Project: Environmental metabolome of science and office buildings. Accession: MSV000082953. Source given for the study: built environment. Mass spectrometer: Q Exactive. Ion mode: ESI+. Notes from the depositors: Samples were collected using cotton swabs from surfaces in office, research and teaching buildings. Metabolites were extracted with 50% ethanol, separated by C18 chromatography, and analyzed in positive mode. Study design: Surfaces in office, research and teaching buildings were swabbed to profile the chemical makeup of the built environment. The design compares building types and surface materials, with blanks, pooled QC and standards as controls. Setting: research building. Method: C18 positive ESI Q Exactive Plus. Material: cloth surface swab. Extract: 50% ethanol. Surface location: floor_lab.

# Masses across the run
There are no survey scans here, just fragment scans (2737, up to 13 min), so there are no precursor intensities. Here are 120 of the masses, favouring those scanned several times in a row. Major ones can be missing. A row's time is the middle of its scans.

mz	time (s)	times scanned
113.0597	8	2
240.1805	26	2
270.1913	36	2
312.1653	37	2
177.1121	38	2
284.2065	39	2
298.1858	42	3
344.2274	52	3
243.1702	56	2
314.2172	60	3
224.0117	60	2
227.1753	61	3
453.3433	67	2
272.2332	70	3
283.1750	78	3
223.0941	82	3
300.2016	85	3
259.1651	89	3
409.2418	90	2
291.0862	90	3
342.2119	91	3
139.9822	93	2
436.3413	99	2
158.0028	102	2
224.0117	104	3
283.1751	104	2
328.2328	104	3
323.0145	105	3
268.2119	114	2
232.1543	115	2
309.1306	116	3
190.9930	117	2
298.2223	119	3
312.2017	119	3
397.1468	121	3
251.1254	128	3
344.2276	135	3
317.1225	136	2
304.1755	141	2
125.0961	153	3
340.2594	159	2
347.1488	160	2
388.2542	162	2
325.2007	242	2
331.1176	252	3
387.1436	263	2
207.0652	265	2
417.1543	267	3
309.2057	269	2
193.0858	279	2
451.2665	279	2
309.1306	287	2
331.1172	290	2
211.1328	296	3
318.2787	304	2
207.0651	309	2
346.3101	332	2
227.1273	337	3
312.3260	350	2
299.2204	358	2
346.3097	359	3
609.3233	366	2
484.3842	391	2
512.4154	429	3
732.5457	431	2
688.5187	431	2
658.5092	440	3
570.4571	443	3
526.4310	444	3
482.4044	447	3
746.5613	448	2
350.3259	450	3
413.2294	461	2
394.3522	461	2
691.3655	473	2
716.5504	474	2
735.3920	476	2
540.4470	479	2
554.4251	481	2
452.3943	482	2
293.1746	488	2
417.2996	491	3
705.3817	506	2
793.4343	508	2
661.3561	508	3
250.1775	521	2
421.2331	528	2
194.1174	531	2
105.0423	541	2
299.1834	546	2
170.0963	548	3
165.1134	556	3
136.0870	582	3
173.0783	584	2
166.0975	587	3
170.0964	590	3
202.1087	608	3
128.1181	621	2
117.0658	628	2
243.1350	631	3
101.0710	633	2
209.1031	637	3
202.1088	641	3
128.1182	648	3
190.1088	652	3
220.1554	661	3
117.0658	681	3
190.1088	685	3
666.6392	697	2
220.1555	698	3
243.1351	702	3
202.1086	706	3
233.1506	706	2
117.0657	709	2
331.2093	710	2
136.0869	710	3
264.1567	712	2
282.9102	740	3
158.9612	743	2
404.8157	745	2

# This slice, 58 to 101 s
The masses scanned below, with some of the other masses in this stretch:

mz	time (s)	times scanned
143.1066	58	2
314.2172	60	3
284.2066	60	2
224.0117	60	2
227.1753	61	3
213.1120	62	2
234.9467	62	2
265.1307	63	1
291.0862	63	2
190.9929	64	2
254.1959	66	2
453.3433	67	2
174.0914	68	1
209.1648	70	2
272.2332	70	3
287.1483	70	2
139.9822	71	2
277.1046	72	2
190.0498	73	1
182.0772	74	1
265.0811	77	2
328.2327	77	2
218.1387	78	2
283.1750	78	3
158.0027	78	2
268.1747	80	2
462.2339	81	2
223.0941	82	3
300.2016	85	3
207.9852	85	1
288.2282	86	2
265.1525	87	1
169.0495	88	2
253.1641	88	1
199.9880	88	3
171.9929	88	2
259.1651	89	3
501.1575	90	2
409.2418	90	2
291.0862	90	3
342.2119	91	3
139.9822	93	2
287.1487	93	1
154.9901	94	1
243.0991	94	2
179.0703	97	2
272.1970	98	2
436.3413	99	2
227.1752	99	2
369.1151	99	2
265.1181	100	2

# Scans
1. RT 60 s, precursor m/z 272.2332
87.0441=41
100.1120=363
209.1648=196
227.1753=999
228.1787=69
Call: Mass differences fit C2H7N to 227.1753. Candidate ion formulas, none certain: C14H30N3O2+ 0.80. The first would be C14H29N3O2 as [M+H]+. Under C14H30N3O2+: peaks explained: 227.1753 C12H23N2O2+, 209.1648 C12H21N2O+, 100.1120 C6H14N+, 87.0441 C4H7O2+. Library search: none.

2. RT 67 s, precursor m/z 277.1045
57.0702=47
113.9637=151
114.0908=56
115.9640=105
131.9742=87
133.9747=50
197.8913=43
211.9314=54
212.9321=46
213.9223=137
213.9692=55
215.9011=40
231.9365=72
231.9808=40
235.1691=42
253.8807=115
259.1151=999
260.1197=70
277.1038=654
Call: Tentative composition C10H22KO6+. This ion alone may not settle the call.

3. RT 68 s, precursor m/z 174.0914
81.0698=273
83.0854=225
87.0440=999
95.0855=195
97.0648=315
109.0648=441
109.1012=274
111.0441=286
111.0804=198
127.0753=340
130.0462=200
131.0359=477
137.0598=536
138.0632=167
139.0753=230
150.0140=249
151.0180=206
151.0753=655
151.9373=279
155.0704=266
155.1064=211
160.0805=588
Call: Fragments with one fitting formula: 109.1012 C8H13+, 95.0855 C7H11+, 81.0698 C6H9+. No confident formula. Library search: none.

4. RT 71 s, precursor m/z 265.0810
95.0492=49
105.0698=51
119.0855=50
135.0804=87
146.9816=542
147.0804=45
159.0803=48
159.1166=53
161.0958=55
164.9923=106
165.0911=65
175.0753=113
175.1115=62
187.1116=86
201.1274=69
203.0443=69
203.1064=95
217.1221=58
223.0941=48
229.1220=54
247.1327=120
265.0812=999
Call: The ion is C8H19NaO6P+. This scan alone may not settle the call.

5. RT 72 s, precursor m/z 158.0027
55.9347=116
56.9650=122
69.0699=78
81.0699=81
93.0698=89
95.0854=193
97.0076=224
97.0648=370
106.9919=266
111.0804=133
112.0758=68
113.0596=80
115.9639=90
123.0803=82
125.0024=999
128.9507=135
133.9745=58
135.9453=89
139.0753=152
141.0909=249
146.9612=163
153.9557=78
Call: No confident formula. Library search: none.

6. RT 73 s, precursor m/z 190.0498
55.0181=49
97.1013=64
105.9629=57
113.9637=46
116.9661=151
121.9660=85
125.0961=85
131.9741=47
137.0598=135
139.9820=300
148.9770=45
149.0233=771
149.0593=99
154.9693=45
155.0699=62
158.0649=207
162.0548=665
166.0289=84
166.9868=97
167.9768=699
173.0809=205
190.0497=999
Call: Mass differences fit CO to 162.0548. The ion is C10H8NO3+. This ion alone may not settle the call.

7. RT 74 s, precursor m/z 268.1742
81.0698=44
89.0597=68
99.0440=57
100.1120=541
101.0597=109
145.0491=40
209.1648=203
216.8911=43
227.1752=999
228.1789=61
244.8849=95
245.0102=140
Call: Fragments with one fitting formula: 100.1120 C6H14N+, 89.0597 C4H9O2+. No confident formula. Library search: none.

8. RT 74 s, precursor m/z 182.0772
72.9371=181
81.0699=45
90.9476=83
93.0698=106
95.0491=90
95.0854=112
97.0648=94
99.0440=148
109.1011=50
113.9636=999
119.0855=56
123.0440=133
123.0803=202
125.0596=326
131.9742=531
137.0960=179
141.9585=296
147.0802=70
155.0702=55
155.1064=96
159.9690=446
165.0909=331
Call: Fragments with one fitting formula: 137.0960 C9H13O+, 123.0803 C8H11O+, 119.0855 C9H11+, 99.0440 C5H7O2+, 97.0648 C6H9O+. No confident formula. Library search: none.

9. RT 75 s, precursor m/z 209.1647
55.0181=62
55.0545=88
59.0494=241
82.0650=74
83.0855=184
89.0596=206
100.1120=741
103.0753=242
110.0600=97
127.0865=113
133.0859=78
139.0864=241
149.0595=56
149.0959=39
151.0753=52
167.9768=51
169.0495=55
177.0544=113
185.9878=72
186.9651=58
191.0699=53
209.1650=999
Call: Assigned ions: 100.1120 C6H14N+, 59.0494 C3H7O+. Tentative composition C12H21N2O+.

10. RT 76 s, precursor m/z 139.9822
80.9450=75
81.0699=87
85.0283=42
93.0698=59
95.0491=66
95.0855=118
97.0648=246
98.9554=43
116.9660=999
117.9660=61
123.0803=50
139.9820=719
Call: No confident formula. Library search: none.

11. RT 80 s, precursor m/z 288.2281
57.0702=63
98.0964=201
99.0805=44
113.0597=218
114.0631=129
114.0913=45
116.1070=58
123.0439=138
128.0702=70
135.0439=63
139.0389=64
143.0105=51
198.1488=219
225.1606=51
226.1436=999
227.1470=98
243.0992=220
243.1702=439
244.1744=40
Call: Mass differences fit C2H7N to 243.1702. Fragments with one fitting formula: 128.0702 C6H10NO2+, 116.1070 C6H14NO+, 113.0597 C6H9O2+, 98.0964 C6H12N+, 57.0702 C4H9+. Candidate ion formulas, none certain: C14H30N3O3+ 0.08. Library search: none.

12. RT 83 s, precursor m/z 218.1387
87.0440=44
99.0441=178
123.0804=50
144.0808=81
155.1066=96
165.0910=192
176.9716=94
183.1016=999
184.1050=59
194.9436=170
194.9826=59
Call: Assigned ions: 183.1016 C10H15O3+, 165.0910 C10H13O2+. The ion is C10H20NO4+.

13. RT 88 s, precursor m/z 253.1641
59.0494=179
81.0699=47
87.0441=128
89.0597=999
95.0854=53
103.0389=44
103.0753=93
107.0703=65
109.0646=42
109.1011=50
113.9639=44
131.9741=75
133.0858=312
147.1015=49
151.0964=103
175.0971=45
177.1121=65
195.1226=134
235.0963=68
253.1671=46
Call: Peaks explained: 133.0858 C6H13O3+, 89.0597 C4H9O2+. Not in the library, but it fragments like Tetraethyleneglycol monobutyl ether (CCCCOCCOCCOCCOCCO) offset by +1.9793 = +O -CH2. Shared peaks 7, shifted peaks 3. Likely C11H24O6, observed as [M+H]+. Treat the relationship as a lead only.

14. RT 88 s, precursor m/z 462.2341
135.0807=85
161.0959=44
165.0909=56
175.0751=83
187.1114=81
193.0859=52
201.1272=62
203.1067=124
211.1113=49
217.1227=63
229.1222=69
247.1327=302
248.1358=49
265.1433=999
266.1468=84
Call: Assigned product ions: 265.1433 C15H21O4+, 247.1327 C15H19O3+, 203.1067 C13H15O2+, 135.0807 C9H11O+. Ion C21H36NO10+, likely [M+NH4]+ of C21H32O10; structure open. Class: Prenol lipids.
Ranked candidates for C21H32O10 [M+NH4]+: dihydrophaseic acid 4-O-glucoside, CC(C=CC1(O)C2(C)COC1(C)CC(OC1OC(CO)C(O)C(O)C1O)C2)=CC(=O)O: 0.28; CC1C2(OC3OC(CO)C(O)C(O)C3O)CC34CC(=O)OC3(CC(O)C4C)C1(C)CO2: 0.05; none of these: 0.67

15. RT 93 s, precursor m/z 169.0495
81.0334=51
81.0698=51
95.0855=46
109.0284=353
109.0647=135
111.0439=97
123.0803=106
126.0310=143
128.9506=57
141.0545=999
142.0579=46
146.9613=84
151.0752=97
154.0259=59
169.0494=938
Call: Assigned product ions: 141.0545 C7H9O3+, 109.0284 C6H5O2+. Ion C8H9O4+, likely [M+H]+ of C8H8O4; structure open.

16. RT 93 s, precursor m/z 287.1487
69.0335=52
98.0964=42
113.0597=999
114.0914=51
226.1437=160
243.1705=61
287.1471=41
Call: Tentative composition C14H23O6+. This scan alone may not settle the call.
Ranked candidates for C14H22O6 [M+H]+: C=C(C)C(=O)OCCOCCOCCOC(=O)C(=C)C: 0.33; none of these: 0.67

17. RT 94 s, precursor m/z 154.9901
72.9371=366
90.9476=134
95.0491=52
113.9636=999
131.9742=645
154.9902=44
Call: Likely inorganic or metal-containing ion.

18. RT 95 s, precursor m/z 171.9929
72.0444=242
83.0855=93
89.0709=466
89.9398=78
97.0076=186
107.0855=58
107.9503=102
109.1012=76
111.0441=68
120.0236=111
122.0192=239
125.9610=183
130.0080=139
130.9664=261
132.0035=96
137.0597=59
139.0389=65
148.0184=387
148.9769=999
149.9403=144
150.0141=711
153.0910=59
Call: Likely inorganic or metal-containing ion. This scan alone may not settle the call.

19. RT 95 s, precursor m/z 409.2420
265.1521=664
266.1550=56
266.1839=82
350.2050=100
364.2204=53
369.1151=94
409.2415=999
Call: Fragments: 350.2050 C16H29N3NaO4+, 266.1839 C12H25N3NaO2+, 265.1521 C12H22N2NaO3+. Ion C18H34N4NaO5+, likely [M+Na]+ of C18H34N4O5; structure open.

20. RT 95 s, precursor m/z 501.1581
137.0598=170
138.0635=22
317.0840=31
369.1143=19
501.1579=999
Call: [M+Na]+ of C20H30O13; a weak lead is Kelampayoside A, COc1cc(OC2OC(COC3OCC(O)(CO)C3O)C(O)C(O)C2O)cc(OC)c1OC or something close to it.
Ranked candidates for C20H30O13 [M+Na]+: Kelampayoside A, COc1cc(OC2OC(COC3OCC(O)(CO)C3O)C(O)C(O)C2O)cc(OC)c1OC: 0.10; COc1cc(OC2OC(COC3OCC(O)C(O)C3O)C(O)C(O)C2O)cc(OC)c1OC: 0.05; none of these: 0.85

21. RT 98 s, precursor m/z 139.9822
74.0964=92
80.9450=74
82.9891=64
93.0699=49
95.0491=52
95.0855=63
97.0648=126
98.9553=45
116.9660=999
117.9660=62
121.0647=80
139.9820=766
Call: No confident formula. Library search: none.

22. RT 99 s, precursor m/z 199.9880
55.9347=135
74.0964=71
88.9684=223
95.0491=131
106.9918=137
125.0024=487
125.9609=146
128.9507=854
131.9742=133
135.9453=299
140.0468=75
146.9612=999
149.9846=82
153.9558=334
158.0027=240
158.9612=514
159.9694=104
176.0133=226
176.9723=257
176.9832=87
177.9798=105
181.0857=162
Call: Likely iron adduct ion: FeC5H8N2O3+.

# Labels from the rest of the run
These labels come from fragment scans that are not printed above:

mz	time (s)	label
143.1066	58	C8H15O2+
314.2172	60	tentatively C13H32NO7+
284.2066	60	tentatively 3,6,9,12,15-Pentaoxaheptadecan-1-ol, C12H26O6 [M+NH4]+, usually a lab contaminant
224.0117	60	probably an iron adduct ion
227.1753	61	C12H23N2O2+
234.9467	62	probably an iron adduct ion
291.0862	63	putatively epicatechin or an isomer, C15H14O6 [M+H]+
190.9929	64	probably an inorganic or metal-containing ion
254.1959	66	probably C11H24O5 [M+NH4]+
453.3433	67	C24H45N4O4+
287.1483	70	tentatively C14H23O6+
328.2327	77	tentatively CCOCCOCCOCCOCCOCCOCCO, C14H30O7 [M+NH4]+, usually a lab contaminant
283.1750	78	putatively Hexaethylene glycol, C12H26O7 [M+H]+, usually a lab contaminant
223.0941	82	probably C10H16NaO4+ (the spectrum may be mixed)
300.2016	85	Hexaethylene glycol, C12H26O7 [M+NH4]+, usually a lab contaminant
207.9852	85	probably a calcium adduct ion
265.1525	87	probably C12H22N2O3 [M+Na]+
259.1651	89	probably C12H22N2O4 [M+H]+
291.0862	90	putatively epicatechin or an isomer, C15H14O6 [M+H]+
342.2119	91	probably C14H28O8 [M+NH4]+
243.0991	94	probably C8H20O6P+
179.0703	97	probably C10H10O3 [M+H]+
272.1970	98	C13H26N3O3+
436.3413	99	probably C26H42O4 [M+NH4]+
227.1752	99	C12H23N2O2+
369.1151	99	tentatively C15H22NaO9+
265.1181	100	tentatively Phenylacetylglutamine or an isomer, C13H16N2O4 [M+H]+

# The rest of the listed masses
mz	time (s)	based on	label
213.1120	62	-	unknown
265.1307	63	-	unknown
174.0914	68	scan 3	unknown
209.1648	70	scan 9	tentatively C12H21N2O+
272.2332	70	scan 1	unknown
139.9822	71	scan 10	unknown
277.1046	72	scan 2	tentatively C10H22KO6+
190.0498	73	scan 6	probably C10H8NO3+
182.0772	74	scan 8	unknown
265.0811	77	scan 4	probably C8H19NaO6P+
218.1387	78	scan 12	C10H20NO4+
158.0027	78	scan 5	unknown
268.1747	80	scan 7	unknown
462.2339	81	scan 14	probably C21H32O10 [M+NH4]+
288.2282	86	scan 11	unknown
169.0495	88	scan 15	probably C8H8O4 [M+H]+
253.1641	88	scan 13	probably C11H24O6 [M+H]+
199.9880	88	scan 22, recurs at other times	probably an iron adduct ion (perhaps background, or a peak's tail)
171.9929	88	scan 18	probably an inorganic or metal-containing ion
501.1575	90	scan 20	tentatively Kelampayoside A or an isomer, C20H30O13 [M+Na]+
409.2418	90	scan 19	probably C18H34N4O5 [M+Na]+
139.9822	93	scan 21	unknown
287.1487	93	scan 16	tentatively C14H23O6+
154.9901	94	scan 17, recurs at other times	probably an inorganic or metal-containing ion (perhaps background, or a peak's tail)